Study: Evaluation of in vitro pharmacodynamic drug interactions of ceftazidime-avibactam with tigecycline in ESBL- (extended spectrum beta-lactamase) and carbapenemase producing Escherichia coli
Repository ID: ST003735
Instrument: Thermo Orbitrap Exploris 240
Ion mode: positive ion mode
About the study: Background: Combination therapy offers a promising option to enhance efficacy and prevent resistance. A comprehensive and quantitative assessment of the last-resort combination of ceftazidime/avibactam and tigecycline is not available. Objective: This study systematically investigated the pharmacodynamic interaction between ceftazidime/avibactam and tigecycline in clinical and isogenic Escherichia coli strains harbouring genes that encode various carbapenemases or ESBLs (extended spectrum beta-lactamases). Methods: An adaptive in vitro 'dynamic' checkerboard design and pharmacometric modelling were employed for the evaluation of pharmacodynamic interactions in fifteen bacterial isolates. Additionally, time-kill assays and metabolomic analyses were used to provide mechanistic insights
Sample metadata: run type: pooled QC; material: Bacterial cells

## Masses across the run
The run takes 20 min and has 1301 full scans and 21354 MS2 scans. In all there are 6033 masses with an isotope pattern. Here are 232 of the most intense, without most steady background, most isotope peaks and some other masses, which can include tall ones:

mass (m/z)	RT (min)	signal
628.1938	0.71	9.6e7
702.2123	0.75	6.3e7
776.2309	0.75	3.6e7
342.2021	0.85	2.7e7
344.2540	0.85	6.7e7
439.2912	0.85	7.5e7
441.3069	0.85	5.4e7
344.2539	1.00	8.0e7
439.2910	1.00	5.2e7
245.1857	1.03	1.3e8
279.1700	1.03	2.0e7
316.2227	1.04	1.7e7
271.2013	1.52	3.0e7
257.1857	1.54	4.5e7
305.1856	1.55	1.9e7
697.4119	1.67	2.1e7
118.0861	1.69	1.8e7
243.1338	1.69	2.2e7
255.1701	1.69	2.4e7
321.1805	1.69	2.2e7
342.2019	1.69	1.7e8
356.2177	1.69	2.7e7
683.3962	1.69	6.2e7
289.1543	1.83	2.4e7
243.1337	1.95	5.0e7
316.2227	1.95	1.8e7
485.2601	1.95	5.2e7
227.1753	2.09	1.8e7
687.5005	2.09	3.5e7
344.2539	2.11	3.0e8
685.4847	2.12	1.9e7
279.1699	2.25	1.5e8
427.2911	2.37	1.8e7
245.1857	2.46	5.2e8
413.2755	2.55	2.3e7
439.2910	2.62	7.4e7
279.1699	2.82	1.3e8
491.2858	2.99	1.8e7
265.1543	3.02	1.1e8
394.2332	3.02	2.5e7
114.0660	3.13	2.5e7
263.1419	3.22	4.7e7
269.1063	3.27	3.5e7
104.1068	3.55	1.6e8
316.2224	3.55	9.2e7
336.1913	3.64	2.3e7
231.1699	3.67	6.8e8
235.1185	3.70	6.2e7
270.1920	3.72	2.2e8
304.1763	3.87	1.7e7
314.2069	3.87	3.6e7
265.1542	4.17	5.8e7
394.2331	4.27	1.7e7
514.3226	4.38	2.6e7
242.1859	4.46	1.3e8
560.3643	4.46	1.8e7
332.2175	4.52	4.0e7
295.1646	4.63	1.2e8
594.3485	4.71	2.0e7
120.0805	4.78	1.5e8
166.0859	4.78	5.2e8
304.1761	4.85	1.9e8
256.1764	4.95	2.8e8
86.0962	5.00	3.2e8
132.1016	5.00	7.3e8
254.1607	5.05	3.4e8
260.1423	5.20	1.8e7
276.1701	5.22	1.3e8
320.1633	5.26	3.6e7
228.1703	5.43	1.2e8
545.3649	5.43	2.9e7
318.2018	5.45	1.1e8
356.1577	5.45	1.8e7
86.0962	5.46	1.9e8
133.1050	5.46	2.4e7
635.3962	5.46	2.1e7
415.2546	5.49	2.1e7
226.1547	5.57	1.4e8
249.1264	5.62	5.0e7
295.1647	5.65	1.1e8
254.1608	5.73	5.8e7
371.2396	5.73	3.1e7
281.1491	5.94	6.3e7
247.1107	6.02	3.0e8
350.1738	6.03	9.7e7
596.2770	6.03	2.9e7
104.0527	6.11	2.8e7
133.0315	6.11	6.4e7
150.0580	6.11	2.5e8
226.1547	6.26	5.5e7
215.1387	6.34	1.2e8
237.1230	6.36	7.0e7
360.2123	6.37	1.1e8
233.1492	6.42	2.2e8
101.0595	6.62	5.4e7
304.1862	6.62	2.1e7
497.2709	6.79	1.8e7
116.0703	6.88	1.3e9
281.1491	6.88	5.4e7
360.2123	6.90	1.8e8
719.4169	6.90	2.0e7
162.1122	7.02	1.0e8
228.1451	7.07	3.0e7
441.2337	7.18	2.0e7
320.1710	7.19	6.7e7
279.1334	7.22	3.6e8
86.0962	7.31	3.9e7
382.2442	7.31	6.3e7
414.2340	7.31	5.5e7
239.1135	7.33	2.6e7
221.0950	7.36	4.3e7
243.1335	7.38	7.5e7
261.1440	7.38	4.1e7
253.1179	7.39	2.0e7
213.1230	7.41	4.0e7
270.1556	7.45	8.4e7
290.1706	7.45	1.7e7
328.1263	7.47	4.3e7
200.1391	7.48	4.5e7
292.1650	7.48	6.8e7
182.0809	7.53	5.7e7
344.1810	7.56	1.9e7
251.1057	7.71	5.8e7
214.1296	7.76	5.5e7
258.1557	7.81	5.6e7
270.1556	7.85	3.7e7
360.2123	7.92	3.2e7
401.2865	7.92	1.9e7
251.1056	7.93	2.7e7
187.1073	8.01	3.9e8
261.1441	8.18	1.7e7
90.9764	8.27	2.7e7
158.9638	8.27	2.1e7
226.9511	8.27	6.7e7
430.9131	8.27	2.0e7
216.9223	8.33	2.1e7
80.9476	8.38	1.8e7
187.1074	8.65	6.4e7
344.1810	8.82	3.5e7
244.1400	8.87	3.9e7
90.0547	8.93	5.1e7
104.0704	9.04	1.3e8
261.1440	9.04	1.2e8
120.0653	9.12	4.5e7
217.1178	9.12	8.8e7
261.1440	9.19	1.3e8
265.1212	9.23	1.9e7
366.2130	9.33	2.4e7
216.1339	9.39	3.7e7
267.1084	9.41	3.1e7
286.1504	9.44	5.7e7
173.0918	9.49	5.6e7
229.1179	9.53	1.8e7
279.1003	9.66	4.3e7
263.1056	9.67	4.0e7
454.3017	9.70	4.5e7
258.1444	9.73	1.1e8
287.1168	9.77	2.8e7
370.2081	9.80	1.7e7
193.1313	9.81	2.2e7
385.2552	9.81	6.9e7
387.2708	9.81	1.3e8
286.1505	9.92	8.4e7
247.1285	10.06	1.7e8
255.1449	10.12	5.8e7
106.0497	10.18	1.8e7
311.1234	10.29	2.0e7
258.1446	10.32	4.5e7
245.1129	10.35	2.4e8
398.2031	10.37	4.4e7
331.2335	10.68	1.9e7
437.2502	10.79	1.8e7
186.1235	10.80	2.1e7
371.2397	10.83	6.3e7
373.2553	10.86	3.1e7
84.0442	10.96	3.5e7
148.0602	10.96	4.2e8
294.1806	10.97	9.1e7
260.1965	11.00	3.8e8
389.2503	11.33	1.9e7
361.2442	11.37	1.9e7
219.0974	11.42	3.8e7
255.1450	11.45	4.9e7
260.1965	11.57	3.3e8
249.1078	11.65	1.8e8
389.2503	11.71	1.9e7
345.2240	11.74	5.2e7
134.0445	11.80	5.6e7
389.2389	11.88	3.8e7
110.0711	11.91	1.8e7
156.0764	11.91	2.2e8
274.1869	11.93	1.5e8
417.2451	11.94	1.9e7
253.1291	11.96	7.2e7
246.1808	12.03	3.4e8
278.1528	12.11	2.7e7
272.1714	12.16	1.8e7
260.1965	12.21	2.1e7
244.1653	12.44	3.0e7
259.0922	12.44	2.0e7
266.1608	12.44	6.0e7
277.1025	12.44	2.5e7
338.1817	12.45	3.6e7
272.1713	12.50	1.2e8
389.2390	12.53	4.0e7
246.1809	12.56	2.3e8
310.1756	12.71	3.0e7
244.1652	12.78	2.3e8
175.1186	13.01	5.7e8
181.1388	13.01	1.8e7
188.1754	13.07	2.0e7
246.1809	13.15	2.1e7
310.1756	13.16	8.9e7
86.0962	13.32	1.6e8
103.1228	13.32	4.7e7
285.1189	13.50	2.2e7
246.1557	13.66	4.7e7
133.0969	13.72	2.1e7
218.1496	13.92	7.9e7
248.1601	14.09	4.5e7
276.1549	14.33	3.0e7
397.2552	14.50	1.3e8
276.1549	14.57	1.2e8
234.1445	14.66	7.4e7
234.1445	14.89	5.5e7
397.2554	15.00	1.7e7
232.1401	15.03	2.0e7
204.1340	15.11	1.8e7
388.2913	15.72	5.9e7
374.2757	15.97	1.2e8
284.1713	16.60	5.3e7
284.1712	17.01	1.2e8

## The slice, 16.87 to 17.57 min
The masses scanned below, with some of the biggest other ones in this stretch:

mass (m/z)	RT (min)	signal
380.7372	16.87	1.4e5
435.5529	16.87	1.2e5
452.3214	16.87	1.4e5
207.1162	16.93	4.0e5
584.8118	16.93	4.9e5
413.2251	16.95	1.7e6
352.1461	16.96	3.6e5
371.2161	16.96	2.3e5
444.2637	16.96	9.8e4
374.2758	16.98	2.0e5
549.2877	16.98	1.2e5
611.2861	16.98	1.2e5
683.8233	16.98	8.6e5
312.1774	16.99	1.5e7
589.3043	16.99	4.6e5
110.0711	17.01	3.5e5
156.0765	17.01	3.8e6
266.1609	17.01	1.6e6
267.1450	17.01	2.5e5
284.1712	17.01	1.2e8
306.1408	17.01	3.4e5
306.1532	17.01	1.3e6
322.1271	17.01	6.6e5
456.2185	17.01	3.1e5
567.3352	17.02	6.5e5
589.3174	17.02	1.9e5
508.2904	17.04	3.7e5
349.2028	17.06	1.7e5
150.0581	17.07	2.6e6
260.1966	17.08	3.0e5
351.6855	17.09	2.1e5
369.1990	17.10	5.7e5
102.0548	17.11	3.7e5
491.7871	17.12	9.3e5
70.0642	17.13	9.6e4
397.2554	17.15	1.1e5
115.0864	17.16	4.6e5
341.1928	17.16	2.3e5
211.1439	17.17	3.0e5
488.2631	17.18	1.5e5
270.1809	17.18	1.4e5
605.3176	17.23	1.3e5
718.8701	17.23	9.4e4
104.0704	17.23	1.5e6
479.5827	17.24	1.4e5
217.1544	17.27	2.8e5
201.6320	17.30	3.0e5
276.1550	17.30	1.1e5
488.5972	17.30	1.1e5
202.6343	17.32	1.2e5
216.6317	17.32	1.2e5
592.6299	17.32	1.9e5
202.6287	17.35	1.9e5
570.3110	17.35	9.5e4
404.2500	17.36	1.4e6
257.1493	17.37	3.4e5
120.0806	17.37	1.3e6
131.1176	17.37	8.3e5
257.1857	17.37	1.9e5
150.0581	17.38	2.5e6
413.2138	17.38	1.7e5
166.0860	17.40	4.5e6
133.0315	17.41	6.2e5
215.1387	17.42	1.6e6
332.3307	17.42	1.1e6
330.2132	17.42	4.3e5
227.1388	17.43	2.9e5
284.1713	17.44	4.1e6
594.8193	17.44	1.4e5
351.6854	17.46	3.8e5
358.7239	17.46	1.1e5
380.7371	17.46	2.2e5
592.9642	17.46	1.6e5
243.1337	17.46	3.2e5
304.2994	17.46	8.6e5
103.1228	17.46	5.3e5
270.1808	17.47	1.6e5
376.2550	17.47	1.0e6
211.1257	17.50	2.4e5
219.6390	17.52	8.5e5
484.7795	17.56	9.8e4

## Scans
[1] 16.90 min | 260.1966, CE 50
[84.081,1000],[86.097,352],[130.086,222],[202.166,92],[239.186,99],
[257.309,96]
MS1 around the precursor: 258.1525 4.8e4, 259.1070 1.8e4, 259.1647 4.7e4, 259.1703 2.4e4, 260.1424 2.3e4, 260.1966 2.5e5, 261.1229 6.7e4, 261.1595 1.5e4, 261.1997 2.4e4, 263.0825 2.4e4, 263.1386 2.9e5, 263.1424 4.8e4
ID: Ion C12H26N3O3+, likely [M+H]+ of C12H25N3O3; structure open. Likely class: Carboxylic acids and derivatives.
Ranked candidates for C12H25N3O3 [M+H]+:
leucyllysine, CC(C)CC(N)C(=O)NC(CCCCN)C(=O)O 10%
2-amino-6-[(2-amino-4-methylpentanoyl)amino]hexanoic acid, CC(C)CC(N)C(=O)NCCCCC(N)C(=O)O 5%
something else 85%

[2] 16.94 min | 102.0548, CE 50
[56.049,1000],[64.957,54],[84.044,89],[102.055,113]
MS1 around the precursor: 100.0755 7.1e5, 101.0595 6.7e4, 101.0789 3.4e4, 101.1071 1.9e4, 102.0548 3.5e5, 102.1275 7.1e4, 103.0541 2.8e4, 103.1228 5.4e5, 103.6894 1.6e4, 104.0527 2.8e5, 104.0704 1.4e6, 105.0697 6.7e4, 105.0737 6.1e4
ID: The ion is C4H8NO2+. May be an in-source fragment.

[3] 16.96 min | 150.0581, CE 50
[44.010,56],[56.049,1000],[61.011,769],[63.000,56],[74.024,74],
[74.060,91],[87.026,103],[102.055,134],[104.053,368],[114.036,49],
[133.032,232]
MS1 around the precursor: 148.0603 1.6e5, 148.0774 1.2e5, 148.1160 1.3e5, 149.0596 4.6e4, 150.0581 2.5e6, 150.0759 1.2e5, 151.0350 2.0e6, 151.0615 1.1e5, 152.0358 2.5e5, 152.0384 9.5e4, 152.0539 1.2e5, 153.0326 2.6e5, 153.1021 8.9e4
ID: [M+H]+, C5H11NO2S, O=C(O)C(N)CCSC, Methionine [level 2]. Class: Organic acids and derivatives > Carboxylic acids and derivatives.

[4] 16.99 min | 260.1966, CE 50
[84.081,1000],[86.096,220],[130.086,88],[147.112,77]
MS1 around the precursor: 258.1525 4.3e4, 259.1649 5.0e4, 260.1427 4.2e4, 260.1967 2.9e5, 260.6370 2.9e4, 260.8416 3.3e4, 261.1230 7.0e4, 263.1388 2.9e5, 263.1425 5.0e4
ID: Ion C12H26N3O3+, likely [M+H]+ of C12H25N3O3; structure open. Likely class: Carboxylic acids and derivatives.

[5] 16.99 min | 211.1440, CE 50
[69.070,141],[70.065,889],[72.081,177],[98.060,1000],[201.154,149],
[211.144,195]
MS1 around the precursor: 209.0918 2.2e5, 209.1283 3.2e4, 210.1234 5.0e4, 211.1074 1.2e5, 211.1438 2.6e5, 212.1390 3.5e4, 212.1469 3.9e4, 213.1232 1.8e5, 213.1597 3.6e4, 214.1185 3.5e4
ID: The ion is C11H19N2O2+.

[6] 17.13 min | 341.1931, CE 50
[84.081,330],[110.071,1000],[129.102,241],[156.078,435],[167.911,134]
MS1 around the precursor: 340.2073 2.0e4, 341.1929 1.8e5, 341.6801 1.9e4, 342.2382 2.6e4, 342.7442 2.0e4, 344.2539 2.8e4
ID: Ion C14H25N6O4+, likely [M+H]+ of C14H24N6O4; structure open. Likely class: Polypeptides.

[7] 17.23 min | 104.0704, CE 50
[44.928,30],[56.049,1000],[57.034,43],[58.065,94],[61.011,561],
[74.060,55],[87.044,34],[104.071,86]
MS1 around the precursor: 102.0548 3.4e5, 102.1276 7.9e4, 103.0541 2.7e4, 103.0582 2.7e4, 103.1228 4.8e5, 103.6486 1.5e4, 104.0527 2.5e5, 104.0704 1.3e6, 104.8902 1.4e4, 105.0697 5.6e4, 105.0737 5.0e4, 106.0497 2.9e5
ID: Ion C4H10NO2+, likely [M+H]+ of C4H9NO2; structure open.
Ranked candidates for C4H9NO2 [M+H]+:
(3-aminooxetan-3-yl)methanol, NC1(CO)COC1 11%
something else 89%

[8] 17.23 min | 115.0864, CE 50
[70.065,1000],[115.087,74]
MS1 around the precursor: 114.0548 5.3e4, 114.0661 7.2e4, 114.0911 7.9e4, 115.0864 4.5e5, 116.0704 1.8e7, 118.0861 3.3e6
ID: Ion C5H11N2O+, likely [M+H]+ of C5H10N2O; structure open. Likely class: Carboxylic acids and derivatives.
Ranked candidates for C5H10N2O [M+H]+:
prolinamide, NC(=O)C1CCCN1 32%
3-aminopiperidin-2-one, NC1CCCNC1=O 5%
something else 63%

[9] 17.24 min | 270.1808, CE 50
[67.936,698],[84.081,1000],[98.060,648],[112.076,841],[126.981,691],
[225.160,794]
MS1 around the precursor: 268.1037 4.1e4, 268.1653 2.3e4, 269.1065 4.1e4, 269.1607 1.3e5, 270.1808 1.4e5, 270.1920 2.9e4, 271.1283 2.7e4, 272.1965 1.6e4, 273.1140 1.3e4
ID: The ion is C13H24N3O3+. A better scan would help confirm this.

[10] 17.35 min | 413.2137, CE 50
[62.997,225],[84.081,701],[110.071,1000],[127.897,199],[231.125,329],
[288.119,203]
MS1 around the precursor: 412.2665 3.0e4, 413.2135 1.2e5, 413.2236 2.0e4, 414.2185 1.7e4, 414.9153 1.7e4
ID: Ion C17H29N6O6+, likely [M+H]+ of C17H28N6O6; structure open. Likely class: Polypeptides.
Ranked candidates for C17H28N6O6 [M+H]+:
NCCCCC(N)C(=O)NC(Cc1cnc[nH]1)C(=O)NC(CCC(=O)O)C(=O)O 46%
something else 54%

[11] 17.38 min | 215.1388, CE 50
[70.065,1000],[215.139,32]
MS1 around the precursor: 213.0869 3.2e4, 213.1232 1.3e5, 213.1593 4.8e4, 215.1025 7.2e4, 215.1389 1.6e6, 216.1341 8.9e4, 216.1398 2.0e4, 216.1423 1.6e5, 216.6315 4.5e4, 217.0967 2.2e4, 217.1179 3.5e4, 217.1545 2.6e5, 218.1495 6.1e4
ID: [M+H]+ of C10H18N2O3; probably H-Pro-Val-OH, CC(C)C(NC(=O)C1CCCN1)C(=O)O or a near isomer. Likely class: Carboxylic acids and derivatives.

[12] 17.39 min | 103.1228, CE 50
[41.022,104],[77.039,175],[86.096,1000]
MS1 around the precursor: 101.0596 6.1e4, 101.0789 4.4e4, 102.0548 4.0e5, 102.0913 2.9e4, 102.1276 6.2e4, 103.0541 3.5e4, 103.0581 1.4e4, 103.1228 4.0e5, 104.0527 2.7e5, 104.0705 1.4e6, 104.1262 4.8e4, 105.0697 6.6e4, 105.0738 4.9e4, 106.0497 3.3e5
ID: Ion C5H15N2+, likely [M+H]+ of C5H14N2; structure open. Likely class: Organonitrogen compounds.
Ranked candidates for C5H14N2 [M+H]+:
Cadaverine, NCCCCCN 34%
Dimethylaminopropylamine, CN(C)CCCN 6%
N-Isopropylethylenediamine, CC(C)NCCN 4%
something else 56%

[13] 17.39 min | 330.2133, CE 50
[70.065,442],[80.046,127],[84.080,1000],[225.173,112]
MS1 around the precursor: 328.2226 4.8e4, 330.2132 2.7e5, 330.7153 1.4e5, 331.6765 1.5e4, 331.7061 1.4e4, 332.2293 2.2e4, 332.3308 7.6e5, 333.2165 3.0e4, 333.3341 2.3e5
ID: Ion C14H28N5O4+, likely [M+H]+ of C14H27N5O4; structure open. A better scan would help confirm this.

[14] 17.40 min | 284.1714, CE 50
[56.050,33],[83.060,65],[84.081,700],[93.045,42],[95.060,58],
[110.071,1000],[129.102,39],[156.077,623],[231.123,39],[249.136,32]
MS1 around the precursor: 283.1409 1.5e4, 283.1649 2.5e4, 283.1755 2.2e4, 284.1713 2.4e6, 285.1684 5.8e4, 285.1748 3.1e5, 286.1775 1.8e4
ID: [M+H]+ of C12H21N5O3; probably lysylhistidine, NCCCCC(N)C(=O)NC(Cc1cnc[nH]1)C(=O)O or a near isomer. Likely class: Carboxylic acids and derivatives.

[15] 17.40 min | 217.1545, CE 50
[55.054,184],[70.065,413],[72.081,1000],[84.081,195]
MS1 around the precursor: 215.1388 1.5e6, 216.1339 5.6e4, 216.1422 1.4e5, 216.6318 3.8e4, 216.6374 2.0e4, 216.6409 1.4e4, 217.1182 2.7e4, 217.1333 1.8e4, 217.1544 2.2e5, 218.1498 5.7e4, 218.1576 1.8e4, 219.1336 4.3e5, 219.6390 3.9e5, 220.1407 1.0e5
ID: Ion C10H21N2O3+, likely [M+H]+ of C10H20N2O3; structure open.
Ranked candidates for C10H20N2O3 [M+H]+:
Valylvaline, CC(C)C(N)C(=O)NC(C(=O)O)C(C)C 13%
something else 87%

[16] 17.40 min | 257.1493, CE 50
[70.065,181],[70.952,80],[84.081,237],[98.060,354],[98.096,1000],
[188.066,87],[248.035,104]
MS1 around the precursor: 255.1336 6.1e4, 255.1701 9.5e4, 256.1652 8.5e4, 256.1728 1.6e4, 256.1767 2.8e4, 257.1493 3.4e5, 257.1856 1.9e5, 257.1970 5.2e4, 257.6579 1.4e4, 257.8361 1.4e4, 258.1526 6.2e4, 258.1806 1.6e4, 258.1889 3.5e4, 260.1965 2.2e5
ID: Ion C12H21N2O4+, likely [M+H]+ of C12H20N2O4; structure open. Likely class: Carboxylic acids and derivatives.
Ranked candidates for C12H20N2O4 [M+H]+:
CCC(C)C(NC(=O)CN1CCCC1=O)C(=O)O 10%
CC(C)CC(NC(=O)C1CCCN1C=O)C(=O)O (in silico) 6%
CCC(C)C(NC(=O)C1CCCN1C=O)C(=O)O (in silico) 5%
CC(C)CC(NC(=O)CN1CCCC1=O)C(=O)O 3%
something else 76%

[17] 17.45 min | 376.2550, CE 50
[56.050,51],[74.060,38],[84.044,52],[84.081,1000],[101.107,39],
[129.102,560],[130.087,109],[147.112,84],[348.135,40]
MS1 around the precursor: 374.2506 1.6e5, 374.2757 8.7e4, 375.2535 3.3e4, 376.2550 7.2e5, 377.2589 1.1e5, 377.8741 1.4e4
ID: Ion C16H34N5O5+, likely [M+H]+ of C16H33N5O5; structure open. Likely class: Polypeptides.
Ranked candidates for C16H33N5O5 [M+H]+:
lysylthreonyllysine, CC(O)C(NC(=O)C(N)CCCCN)C(=O)NC(CCCCN)C(=O)O 21%
threonyllysyllysine, CC(O)C(N)C(=O)NC(CCCCN)C(=O)NC(CCCCN)C(=O)O 6%
something else 73%

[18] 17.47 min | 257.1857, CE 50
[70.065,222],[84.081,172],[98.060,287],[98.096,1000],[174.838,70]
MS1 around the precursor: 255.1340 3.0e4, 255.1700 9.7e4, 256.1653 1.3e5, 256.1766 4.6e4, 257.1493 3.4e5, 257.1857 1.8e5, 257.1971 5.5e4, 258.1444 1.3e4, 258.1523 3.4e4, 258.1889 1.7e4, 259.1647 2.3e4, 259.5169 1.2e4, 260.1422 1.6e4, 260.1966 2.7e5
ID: The ion is C13H25N2O3+.

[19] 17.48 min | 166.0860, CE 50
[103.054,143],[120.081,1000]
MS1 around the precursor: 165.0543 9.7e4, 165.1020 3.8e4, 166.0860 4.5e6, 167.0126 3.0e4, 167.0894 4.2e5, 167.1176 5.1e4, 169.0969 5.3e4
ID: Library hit: Phenylalanine; C9H11NO2; [M+H]+; NC(Cc1ccccc1)C(=O)O. Regioisomers cannot be ruled out by MS2. Belongs to Organic acids and derivatives > Carboxylic acids and derivatives.

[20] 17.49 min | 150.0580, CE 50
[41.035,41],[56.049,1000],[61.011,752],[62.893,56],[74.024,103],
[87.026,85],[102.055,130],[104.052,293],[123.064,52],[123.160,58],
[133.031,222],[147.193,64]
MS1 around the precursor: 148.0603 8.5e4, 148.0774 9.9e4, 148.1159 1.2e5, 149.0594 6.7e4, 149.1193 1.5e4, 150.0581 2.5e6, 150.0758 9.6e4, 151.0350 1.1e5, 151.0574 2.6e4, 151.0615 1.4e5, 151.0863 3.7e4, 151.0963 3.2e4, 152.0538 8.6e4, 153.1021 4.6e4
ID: [M+H]+ of Methionine (C5H11NO2S); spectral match. CSCCC(N)C(=O)O. Class: Organic acids and derivatives > Carboxylic acids and derivatives.

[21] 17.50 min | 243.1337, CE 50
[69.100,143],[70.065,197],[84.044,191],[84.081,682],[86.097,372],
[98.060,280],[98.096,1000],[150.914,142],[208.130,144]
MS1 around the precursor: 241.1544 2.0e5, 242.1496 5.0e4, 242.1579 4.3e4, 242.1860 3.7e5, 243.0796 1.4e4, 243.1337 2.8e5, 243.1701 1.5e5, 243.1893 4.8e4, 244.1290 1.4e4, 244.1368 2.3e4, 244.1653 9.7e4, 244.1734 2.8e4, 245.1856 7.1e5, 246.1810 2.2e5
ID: The ion is C11H19N2O4+.

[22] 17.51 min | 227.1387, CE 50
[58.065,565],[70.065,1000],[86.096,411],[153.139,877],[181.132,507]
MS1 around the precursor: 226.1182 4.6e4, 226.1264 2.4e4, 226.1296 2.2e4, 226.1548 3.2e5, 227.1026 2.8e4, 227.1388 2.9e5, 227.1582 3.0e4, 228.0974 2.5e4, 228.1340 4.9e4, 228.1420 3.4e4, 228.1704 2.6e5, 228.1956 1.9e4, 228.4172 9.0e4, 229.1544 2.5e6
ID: Ion C11H19N2O3+, likely [M+H]+ of C11H18N2O3; structure open. Likely class: Carboxylic acids and derivatives.
Ranked candidates for C11H18N2O3 [M+H]+:
Staphyloamide A, CCC(C)C1NC(=O)C2(O)CCCN2C1=O 6%
cyclo(2-Hydroxy-Pro-Leu), CC(C)CC1NC(=O)C2(O)CCCN2C1=O 5%
CCC(C)C1NC(=O)C2CCC(O)N2C1=O 4%
something else 85%

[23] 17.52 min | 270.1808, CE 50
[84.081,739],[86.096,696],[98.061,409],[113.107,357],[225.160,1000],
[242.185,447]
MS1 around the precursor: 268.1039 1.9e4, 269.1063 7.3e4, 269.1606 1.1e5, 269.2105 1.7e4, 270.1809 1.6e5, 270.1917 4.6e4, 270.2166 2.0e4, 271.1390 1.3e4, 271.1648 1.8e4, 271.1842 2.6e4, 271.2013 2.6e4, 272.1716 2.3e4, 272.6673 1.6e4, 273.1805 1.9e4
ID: Best ion formula, uncertain: C13H24N3O3+.

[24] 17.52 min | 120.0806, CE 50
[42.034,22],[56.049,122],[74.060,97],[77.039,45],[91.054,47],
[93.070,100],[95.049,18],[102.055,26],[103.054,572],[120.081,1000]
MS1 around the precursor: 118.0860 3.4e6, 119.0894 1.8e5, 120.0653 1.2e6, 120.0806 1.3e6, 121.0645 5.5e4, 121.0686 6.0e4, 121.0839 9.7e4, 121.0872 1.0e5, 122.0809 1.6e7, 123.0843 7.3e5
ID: The ion is C8H10N+. May be an in-source fragment.

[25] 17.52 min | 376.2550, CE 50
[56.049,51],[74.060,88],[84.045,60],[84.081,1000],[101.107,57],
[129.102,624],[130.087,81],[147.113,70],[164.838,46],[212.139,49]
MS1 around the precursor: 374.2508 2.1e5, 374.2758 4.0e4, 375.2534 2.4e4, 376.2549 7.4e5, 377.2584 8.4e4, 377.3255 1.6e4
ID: Ion C16H34N5O5+, likely [M+H]+ of C16H33N5O5; structure open. Likely class: Polypeptides.
Ranked candidates for C16H33N5O5 [M+H]+:
lysylthreonyllysine, CC(O)C(NC(=O)C(N)CCCCN)C(=O)NC(CCCCN)C(=O)O 21%
threonyllysyllysine, CC(O)C(N)C(=O)NC(CCCCN)C(=O)NC(CCCCN)C(=O)O 6%
something else 73%

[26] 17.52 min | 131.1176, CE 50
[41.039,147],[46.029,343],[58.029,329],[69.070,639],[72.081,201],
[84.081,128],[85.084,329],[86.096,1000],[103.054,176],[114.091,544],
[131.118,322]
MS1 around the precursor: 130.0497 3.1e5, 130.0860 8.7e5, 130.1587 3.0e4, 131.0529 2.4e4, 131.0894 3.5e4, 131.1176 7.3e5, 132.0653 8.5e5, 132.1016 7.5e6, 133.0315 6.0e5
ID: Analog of C3 1 N-Acyl Cadaverine (C=CC(=O)NCCCCCN); mass difference -26.0157, -C2H2. Formula C6H14N2O, [M+H]+. Treat the relationship as a lead only.

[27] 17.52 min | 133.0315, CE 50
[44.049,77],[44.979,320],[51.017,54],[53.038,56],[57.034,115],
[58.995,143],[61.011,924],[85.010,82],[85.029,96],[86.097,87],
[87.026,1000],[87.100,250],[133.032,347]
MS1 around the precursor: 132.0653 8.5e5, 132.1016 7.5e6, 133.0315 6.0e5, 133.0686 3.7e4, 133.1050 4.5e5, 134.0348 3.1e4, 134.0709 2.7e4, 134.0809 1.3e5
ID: The ion is C5H9O2S+.

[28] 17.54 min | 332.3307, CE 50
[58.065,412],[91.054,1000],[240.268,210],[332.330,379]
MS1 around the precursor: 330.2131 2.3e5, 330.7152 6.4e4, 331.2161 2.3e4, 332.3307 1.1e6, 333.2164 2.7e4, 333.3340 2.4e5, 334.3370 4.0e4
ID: The ion is C23H42N+. Likely class: Benzene and substituted derivatives.

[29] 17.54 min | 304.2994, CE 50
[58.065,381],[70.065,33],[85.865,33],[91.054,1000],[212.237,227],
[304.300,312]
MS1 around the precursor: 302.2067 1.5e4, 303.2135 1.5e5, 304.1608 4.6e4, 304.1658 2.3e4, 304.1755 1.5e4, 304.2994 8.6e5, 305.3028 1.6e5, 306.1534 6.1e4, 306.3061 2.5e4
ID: The ion is C21H38N+. Likely class: Benzene and substituted derivatives.

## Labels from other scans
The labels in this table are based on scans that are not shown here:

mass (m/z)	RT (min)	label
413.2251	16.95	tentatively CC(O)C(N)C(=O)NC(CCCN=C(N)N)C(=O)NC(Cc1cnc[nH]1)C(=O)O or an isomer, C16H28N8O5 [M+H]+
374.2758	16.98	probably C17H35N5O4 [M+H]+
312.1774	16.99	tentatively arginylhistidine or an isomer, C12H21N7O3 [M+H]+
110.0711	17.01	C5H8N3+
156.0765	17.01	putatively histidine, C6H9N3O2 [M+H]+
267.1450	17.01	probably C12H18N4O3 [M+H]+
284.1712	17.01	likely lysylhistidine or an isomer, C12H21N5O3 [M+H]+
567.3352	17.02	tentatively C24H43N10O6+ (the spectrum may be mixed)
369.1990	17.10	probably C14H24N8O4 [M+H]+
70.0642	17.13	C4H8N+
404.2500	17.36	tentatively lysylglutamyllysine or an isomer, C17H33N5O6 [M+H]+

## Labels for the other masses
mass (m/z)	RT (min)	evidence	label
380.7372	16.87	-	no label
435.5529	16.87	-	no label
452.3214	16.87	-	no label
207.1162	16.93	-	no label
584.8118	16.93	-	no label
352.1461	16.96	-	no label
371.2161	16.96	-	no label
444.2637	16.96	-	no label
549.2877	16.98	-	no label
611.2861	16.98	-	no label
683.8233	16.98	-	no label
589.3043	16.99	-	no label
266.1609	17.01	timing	probably [M+H-H2O]+ of the molecule that gives 284.1712 (likely lysylhistidine or an isomer)
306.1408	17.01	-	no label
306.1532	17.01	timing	probably [M+Na]+ of the molecule that gives 284.1712 (likely lysylhistidine or an isomer)
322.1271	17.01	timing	probably [M+K]+ of the molecule that gives 284.1712 (likely lysylhistidine or an isomer)
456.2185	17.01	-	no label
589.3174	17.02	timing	probably [2M+Na]+ of the molecule that gives 284.1712 (likely lysylhistidine or an isomer)
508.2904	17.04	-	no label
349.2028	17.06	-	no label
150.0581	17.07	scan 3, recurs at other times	putatively Methionine, C5H11NO2S [M+H]+ (perhaps background, or a peak's tail)
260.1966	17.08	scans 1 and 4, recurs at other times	probably C12H25N3O3 [M+H]+ (perhaps background, or a peak's tail)
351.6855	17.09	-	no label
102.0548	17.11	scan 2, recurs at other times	C4H8NO2+ (perhaps background, or a peak's tail)
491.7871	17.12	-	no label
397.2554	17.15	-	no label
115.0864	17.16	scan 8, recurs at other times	probably C5H10N2O [M+H]+ (perhaps background, or a peak's tail)
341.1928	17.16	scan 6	probably C14H24N6O4 [M+H]+
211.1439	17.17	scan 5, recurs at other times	C11H19N2O2+ (perhaps background, or a peak's tail)
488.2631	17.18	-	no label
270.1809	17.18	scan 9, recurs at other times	probably C13H24N3O3+ (perhaps background, or a peak's tail)
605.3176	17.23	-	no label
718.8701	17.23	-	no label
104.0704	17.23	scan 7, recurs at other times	probably C4H9NO2 [M+H]+ (perhaps background, or a peak's tail)
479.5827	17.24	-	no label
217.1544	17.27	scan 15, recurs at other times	probably C10H20N2O3 [M+H]+ (perhaps background, or a peak's tail)
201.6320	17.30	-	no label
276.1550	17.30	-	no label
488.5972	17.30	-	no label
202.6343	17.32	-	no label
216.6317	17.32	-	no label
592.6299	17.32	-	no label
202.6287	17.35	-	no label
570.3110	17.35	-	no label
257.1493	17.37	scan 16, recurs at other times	probably C12H20N2O4 [M+H]+ (perhaps background, or a peak's tail)
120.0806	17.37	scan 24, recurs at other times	C8H10N+ (perhaps background, or a peak's tail)
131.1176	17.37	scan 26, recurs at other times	probably C6H14N2O [M+H]+ (perhaps background, or a peak's tail)
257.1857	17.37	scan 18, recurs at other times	C13H25N2O3+ (perhaps background, or a peak's tail)
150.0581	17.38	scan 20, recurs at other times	putatively Methionine, C5H11NO2S [M+H]+ (perhaps background, or a peak's tail)
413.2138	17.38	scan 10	probably C17H28N6O6 [M+H]+
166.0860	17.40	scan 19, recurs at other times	putatively Phenylalanine, C9H11NO2 [M+H]+ (perhaps background, or a peak's tail)
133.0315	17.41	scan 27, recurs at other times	C5H9O2S+ (perhaps background, or a peak's tail)
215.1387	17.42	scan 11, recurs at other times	likely H-Pro-Val-OH or an isomer, C10H18N2O3 [M+H]+ (perhaps background, or a peak's tail)
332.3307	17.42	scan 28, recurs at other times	C23H42N+ (perhaps background, or a peak's tail)
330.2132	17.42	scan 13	probably C14H27N5O4 [M+H]+
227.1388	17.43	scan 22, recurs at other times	probably C11H18N2O3 [M+H]+ (perhaps background, or a peak's tail)
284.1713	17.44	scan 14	likely lysylhistidine or an isomer, C12H21N5O3 [M+H]+
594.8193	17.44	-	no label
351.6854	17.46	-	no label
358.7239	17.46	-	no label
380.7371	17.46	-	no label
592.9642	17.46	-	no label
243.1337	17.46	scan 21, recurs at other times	C11H19N2O4+ (perhaps background, or a peak's tail)
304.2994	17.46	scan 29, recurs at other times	C21H38N+ (perhaps background, or a peak's tail)
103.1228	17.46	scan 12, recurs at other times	probably C5H14N2 [M+H]+ (perhaps background, or a peak's tail)
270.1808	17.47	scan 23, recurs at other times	tentatively C13H24N3O3+ (perhaps background, or a peak's tail)
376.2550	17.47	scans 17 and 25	probably C16H33N5O5 [M+H]+
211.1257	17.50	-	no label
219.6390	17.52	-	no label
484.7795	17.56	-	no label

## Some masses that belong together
- At 17.01 min, 5 masses probably come from one molecule, likely lysylhistidine or an isomer (C12H21N5O3): 284.1712 [M+H]+, 306.1532 [M+Na]+, 322.1271 [M+K]+, 266.1609 [M+H-H2O]+ and 589.3174 [2M+Na]+.